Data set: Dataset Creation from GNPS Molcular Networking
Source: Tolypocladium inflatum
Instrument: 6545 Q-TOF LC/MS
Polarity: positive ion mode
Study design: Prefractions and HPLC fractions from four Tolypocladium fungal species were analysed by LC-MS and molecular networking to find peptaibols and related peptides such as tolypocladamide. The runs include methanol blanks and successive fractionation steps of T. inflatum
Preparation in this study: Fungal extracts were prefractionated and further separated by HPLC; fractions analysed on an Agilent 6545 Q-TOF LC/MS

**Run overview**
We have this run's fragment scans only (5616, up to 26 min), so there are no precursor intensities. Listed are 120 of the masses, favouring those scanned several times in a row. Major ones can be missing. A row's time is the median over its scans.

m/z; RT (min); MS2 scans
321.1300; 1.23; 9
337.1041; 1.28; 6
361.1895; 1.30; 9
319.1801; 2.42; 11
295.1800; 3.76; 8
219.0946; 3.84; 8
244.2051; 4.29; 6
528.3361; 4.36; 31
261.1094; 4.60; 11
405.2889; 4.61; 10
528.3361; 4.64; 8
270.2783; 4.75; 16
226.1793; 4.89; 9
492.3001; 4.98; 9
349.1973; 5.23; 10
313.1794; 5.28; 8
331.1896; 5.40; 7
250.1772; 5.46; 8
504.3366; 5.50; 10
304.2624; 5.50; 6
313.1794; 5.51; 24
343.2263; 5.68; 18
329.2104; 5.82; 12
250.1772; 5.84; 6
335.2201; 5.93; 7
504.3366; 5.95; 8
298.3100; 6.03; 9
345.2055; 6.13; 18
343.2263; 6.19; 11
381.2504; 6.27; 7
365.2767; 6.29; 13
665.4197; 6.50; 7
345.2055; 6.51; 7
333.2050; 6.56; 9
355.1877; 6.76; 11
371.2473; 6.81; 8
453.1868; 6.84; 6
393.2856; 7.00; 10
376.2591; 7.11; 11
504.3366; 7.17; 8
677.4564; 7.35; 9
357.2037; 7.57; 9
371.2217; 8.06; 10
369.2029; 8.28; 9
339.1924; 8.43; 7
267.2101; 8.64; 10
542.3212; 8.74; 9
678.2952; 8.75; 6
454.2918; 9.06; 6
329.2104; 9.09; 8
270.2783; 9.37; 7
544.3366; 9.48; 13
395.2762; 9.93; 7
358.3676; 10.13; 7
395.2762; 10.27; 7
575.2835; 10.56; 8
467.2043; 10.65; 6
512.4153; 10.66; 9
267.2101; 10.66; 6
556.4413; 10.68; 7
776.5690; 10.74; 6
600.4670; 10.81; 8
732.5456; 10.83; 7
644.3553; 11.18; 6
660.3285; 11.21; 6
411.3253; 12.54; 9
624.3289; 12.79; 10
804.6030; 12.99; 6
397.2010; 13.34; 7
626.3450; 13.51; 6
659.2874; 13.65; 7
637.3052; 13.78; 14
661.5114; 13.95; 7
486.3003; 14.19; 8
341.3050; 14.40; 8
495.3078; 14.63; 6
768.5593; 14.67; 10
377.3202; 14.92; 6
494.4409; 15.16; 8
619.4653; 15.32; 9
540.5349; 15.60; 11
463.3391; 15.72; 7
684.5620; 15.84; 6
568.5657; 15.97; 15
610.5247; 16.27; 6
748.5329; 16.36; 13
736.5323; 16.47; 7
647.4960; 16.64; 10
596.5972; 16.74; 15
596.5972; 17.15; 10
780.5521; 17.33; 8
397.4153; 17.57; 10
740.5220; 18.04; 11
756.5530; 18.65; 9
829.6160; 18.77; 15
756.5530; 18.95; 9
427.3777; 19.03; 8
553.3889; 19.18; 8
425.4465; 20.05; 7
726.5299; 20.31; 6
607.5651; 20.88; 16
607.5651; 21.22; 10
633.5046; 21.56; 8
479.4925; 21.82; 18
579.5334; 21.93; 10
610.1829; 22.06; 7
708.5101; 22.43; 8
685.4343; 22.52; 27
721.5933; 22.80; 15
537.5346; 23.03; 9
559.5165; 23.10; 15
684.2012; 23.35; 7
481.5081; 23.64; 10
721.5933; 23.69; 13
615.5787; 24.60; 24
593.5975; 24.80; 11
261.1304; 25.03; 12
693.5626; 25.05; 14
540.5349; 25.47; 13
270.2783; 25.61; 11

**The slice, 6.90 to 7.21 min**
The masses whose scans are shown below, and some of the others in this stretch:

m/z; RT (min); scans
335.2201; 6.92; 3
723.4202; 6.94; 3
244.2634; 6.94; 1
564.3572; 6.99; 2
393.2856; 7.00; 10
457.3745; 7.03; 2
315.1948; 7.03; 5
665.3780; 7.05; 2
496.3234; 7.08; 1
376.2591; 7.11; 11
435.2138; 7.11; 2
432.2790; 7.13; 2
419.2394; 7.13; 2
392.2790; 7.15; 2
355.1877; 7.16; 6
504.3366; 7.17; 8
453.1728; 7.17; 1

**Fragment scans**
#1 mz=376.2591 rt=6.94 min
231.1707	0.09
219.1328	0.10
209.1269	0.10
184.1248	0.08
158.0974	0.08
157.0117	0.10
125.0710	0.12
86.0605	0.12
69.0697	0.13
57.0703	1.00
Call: Tentatively CC(C)(C)C(=O)Nc1cc(NC(=O)C(C)(C)C)cc(NC(=O)C(C)(C)C)c1 (C21H33N3O3, [M+H]+). A better scan would help confirm this. Estimated probability 0.52.
Structure candidates for C21H33N3O3 [M+H]+, most likely first:
CC(C)(C)C(=O)Nc1cc(NC(=O)C(C)(C)C)cc(NC(=O)C(C)(C)C)c1 (52%)
none of these (48%)
Peak formulas, by exact mass:
231.1707: C11H23N2O3+
125.0710: C6H9N2O+
86.0605: C4H8NO+
69.0697: C5H9+
57.0703: C4H9+

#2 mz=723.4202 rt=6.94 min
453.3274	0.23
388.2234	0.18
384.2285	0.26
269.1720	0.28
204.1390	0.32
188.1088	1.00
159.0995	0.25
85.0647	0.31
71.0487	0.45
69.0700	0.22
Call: Low-mass fragments fit 85.0647 C5H9O+, 71.0487 C4H7O+, 69.0700 C5H9+.

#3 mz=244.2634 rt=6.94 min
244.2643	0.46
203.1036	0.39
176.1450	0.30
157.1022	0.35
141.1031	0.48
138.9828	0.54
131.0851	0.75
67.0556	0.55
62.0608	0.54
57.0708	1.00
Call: Ion formula probably C15H34NO+.

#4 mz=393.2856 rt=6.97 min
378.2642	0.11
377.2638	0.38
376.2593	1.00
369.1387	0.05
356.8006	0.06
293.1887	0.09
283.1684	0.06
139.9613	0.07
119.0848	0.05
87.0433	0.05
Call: Ion formula probably C21H37N4O3+. Estimated probability 0.60.
Structure candidates for C21H33N3O3 [M+NH4]+, most likely first:
CC(C)(C)C(=O)Nc1cc(NC(=O)C(C)(C)C)cc(NC(=O)C(C)(C)C)c1 (46%)
none of these (54%)
Peak formulas, by exact mass:
376.2593: C21H34N3O3+ (loss of NH3)
119.0848: C9H11+
87.0433: C4H7O2+

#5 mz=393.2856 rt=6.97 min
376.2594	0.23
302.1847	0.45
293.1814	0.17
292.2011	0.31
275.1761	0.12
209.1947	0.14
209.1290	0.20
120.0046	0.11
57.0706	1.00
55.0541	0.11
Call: Tentatively CC(C)(C)C(=O)Nc1cc(NC(=O)C(C)(C)C)cc(NC(=O)C(C)(C)C)c1 (C21H33N3O3, [M+NH4]+). Estimated probability 0.67.
Structure candidates for C21H33N3O3 [M+NH4]+, most likely first:
CC(C)(C)C(=O)Nc1cc(NC(=O)C(C)(C)C)cc(NC(=O)C(C)(C)C)c1 (67%)
CC(C)(C)C(=O)Nc1cccc(NC(=O)C(C)(C)C)c1NC(=O)C(C)(C)C (4%)
none of these (29%)
Peak formulas, by exact mass:
376.2594: C21H34N3O3+ (loss of NH3)
292.2011: C16H26N3O2+
209.1290: C11H17N2O2+
57.0706: C4H9+
55.0541: C4H7+

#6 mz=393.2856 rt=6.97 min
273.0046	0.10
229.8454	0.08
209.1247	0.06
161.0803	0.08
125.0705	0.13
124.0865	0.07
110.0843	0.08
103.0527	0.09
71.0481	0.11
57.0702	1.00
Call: Ion formula probably C21H37N4O3+. A better scan would help confirm this. Estimated probability 0.80.
Peak formulas, by exact mass:
125.0705: C6H9N2O+
124.0865: C6H10N3+
57.0702: C4H9+

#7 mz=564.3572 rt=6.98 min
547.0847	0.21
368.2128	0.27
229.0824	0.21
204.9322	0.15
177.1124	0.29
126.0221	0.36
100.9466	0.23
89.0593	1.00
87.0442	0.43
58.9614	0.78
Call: Tentatively dodecaethylene glycol, OCCOCCOCCOCCOCCOCCOCCOCCOCCOCCOCCOCCO (C24H50O13, [M+NH4]+).

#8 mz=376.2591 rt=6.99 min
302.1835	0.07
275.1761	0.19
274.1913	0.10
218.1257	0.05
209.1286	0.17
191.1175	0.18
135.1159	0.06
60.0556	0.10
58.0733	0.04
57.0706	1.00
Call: Tentatively CC(C)(C)C(=O)Nc1cc(NC(=O)C(C)(C)C)cc(NC(=O)C(C)(C)C)c1 (C21H33N3O3, [M+H]+). A better scan would help confirm this. Estimated probability 0.52.
Structure candidates for C21H33N3O3 [M+H]+, most likely first:
CC(C)(C)C(=O)Nc1cc(NC(=O)C(C)(C)C)cc(NC(=O)C(C)(C)C)c1 (52%)
none of these (48%)
Peak formulas, by exact mass:
274.1913: C16H24N3O+
209.1286: C11H17N2O2+
191.1175: C11H15N2O+
135.1159: C10H15+
57.0706: C4H9+

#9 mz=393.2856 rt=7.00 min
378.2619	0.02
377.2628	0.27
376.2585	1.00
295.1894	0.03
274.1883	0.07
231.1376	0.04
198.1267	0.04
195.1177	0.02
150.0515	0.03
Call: Ion formula probably C21H37N4O3+. Estimated probability 0.60.
Structure candidates for C21H33N3O3 [M+NH4]+, most likely first:
CC(C)(C)C(=O)Nc1cc(NC(=O)C(C)(C)C)cc(NC(=O)C(C)(C)C)c1 (46%)
none of these (54%)
Peak formulas, by exact mass:
376.2585: C21H34N3O3+ (loss of NH3)
231.1376: C15H19O2+
198.1267: C14H16N+

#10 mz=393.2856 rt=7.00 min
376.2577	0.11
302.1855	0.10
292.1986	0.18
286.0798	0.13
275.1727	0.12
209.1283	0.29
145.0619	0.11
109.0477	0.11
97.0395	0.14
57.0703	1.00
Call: Ion formula probably C21H37N4O3+. A better scan would help confirm this. Estimated probability 0.80.
Peak formulas, by exact mass:
209.1283: C11H17N2O2+
97.0395: C4H5N2O+
57.0703: C4H9+

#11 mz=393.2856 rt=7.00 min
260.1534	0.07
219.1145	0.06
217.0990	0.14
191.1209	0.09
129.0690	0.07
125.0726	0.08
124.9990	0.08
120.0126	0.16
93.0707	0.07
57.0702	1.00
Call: Ion formula probably C21H37N4O3+. A better scan would help confirm this. Estimated probability 0.80.
Peak formulas, by exact mass:
129.0690: C10H9+
93.0707: C7H9+
57.0702: C4H9+

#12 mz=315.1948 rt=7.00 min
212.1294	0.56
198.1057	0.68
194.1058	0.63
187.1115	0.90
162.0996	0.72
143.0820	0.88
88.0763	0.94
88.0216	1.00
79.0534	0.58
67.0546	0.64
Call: Ion formula probably C20H27O3+. Some main peaks are unassigned, so the spectrum may be mixed.

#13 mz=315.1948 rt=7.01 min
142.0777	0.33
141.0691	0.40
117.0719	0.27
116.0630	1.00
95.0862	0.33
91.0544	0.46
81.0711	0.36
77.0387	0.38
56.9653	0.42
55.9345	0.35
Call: Ion formula probably C20H27O3+.

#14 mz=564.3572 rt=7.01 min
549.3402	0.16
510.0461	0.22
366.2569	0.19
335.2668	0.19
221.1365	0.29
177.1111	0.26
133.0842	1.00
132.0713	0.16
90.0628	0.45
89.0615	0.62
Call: Ion formula probably C24H54NO13+. Some main peaks are unassigned, so the spectrum may be mixed.

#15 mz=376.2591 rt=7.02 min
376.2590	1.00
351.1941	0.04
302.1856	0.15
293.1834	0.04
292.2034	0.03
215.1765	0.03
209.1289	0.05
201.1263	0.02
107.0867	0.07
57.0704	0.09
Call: Tentatively CC(C)(C)C(=O)Nc1cc(NC(=O)C(C)(C)C)cc(NC(=O)C(C)(C)C)c1 (C21H33N3O3, [M+H]+). Estimated probability 0.58.
Structure candidates for C21H33N3O3 [M+H]+, most likely first:
CC(C)(C)C(=O)Nc1cc(NC(=O)C(C)(C)C)cc(NC(=O)C(C)(C)C)c1 (58%)
none of these (42%)
Peak formulas, by exact mass:
376.2590: precursor
302.1856: C17H24N3O2+ (loss of C4H10O)
292.2034: C18H28O3+•
209.1289: C11H17N2O2+
201.1263: C14H17O+
57.0704: C4H9+

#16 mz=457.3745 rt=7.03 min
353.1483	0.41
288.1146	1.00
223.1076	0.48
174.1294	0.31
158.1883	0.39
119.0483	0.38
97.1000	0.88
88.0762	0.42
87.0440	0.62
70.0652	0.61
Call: Low-mass fragments fit 87.0440 C4H7O2+, 70.0652 C4H8N+. Commonly read as 70.0652 (proline immonium), though other structures fit.

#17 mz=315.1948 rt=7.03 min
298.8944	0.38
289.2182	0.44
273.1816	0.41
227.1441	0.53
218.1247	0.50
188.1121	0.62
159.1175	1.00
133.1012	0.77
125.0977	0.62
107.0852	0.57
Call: Ion formula probably C20H27O3+. Some main peaks are unassigned, so the spectrum may be mixed.

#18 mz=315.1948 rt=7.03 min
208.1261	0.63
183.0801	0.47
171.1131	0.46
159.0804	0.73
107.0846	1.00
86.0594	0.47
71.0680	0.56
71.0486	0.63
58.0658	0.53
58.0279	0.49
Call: Ion formula probably C20H27O3+.

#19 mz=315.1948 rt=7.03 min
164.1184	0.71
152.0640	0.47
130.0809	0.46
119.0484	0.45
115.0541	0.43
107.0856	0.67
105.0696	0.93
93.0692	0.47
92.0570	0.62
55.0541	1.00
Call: The ion is C20H27O3+. Estimated probability 0.97.
Peak formulas, by exact mass:
164.1184: C11H16O+•
119.0484: C8H7O+
115.0541: C9H7+
107.0856: C8H11+
105.0696: C8H9+
93.0692: C7H9+
55.0541: C4H7+

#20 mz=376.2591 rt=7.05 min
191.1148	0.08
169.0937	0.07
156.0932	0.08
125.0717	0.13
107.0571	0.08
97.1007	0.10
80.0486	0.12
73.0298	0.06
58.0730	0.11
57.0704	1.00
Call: Likely formula C21H33N3O3 ([M+H]+, ion C21H34N3O3+). Estimated probability 0.76.
Structure candidates for C21H33N3O3 [M+H]+, most likely first:
CC(C)(C)C(=O)Nc1cc(NC(=O)C(C)(C)C)cc(NC(=O)C(C)(C)C)c1 (49%)
CCC(=O)Nc1cc(NC(=O)CC(C)(C)C)cc(NC(=O)CC(C)(C)C)c1 (5%)
CC(C)(C)C(=O)Nc1ccc(NC(=O)C(C)(C)C)c(NC(=O)C(C)(C)C)c1 (3%)
CC(C)(C)C(=O)Nc1cccc(NC(=O)C(C)(C)C)c1NC(=O)C(C)(C)C (3%)
N-[3,5-bis(2-methylbutanoylamino)phenyl]-2-methylbutanamide, CCC(C)C(=O)Nc1cc(NC(=O)C(C)CC)cc(NC(=O)C(C)CC)c1 (3%)
none of these (37%)
Peak formulas, by exact mass:
125.0717: C6H9N2O+
97.1007: C7H13+
80.0486: C5H6N+
57.0704: C4H9+

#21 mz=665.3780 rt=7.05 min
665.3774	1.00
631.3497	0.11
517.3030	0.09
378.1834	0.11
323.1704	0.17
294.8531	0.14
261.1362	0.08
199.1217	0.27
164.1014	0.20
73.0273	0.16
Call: Unknown.

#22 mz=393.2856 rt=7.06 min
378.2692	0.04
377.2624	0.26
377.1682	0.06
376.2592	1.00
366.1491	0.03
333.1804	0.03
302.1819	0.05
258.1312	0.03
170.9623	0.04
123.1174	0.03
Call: Ion formula probably C21H37N4O3+. A better scan would help confirm this. Estimated probability 0.80.
Peak formulas, by exact mass:
376.2592: C21H34N3O3+ (loss of NH3)

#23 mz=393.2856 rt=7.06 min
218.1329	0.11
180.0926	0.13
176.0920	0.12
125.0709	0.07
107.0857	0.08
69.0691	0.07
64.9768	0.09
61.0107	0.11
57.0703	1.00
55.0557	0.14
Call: Ion formula probably C21H37N4O3+. A better scan would help confirm this. Estimated probability 0.80.
Peak formulas, by exact mass:
180.0926: C14H12+•
125.0709: C6H9N2O+
107.0857: C8H11+
69.0691: C5H9+
57.0703: C4H9+

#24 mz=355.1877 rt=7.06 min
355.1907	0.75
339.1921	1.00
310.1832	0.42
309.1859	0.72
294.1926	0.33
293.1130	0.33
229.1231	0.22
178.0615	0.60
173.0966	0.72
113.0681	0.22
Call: Ion formula probably C20H28NaO4+.

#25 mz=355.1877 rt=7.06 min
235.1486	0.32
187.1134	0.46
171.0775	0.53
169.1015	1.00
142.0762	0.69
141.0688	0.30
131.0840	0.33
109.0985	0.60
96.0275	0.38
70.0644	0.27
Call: Unknown.

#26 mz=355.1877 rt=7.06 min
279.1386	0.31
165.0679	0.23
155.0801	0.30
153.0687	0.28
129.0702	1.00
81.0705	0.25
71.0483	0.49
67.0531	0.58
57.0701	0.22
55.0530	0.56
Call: Ion formula probably C20H28NaO4+. This ion alone may not settle the call. Estimated probability 0.73.
Peak formulas, by exact mass:
129.0702: C10H9+
81.0705: C6H9+
71.0483: C4H7O+
57.0701: C4H9+

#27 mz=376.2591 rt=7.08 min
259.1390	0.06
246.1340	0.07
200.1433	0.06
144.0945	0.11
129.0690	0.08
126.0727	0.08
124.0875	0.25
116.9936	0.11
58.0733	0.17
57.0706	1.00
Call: Tentatively CC(C)(C)C(=O)Nc1cc(NC(=O)C(C)(C)C)cc(NC(=O)C(C)(C)C)c1 (C21H33N3O3, [M+H]+). A better scan would help confirm this. Estimated probability 0.52.
Structure candidates for C21H33N3O3 [M+H]+, most likely first:
CC(C)(C)C(=O)Nc1cc(NC(=O)C(C)(C)C)cc(NC(=O)C(C)(C)C)c1 (52%)
none of these (48%)
Peak formulas, by exact mass:
200.1433: C14H18N+
129.0690: C10H9+
124.0875: C6H10N3+
57.0706: C4H9+

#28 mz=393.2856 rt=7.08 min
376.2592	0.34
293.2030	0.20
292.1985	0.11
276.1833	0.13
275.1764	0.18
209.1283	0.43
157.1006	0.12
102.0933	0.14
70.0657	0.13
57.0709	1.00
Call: Ion formula probably C21H37N4O3+. A better scan would help confirm this.

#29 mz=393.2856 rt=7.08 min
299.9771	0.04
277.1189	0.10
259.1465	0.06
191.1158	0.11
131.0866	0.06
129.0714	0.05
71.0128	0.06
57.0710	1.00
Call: Ion formula probably C21H37N4O3+. A better scan would help confirm this.

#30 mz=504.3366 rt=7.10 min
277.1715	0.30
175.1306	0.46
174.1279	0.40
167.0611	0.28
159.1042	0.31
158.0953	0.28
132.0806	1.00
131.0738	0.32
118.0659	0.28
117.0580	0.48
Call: Low-mass fragments fit 174.1279 C12H16N+, 132.0806 C9H10N+.

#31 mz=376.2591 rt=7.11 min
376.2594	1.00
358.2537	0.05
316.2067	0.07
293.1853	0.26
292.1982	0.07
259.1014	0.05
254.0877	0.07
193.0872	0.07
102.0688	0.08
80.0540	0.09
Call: Ion formula probably C21H34N3O3+. A better scan would help confirm this.

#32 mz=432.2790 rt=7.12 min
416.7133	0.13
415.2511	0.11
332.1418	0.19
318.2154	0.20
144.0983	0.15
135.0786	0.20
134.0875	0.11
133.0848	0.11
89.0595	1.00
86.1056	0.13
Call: Ion formula probably C18H42NO10+. A better scan would help confirm this.

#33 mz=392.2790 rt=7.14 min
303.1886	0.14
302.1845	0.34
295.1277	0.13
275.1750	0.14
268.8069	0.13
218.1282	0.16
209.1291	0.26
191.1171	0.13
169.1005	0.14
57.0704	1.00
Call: Ion formula probably C23H38NO4+.

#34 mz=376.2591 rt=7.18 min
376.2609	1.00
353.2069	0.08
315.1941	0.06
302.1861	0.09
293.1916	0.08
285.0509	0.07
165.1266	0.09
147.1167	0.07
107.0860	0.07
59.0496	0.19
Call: Likely formula C21H33N3O3 ([M+H]+, ion C21H34N3O3+). A better scan would help confirm this. Estimated probability 0.77.
Structure candidates for C21H33N3O3 [M+H]+, most likely first:
CC(C)(C)C(=O)Nc1cc(NC(=O)C(C)(C)C)cc(NC(=O)C(C)(C)C)c1 (19%)
none of these (81%)
Peak formulas, by exact mass:
376.2609: precursor
315.1941: C18H25N3O2+•
302.1861: C17H24N3O2+ (loss of C4H10O)
165.1266: C11H17O+
147.1167: C11H15+
107.0860: C8H11+
59.0496: C3H7O+

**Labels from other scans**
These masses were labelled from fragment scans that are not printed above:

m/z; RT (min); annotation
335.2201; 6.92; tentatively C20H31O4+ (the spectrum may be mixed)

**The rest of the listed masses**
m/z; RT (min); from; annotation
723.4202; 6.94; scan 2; unknown
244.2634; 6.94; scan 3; tentatively C15H34NO+
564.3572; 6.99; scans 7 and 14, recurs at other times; tentatively dodecaethylene glycol, C24H50O13 [M+NH4]+, usually a lab contaminant (perhaps background, or a peak's tail)
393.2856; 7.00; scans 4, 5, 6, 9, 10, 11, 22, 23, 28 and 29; tentatively CC(C)(C)C(=O)Nc1cc(NC(=O)C(C)(C)C)cc(NC(=O)C(C)(C)C)c1, C21H33N3O3 [M+NH4]+, usually a lab contaminant
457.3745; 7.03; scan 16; unknown
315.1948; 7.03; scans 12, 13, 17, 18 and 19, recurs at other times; tentatively C20H27O3+ (the spectrum may be mixed) (perhaps background, or a peak's tail)
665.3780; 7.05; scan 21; unknown
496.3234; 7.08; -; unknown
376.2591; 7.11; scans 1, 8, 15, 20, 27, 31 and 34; tentatively CC(C)(C)C(=O)Nc1cc(NC(=O)C(C)(C)C)cc(NC(=O)C(C)(C)C)c1, C21H33N3O3 [M+H]+, usually a lab contaminant
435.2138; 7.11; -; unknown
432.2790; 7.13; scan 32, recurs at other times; tentatively C18H42NO10+ (perhaps background, or a peak's tail)
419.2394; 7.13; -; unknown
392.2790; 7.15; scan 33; tentatively C23H38NO4+
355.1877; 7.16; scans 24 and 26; tentatively C20H28NaO4+
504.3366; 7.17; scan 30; unknown
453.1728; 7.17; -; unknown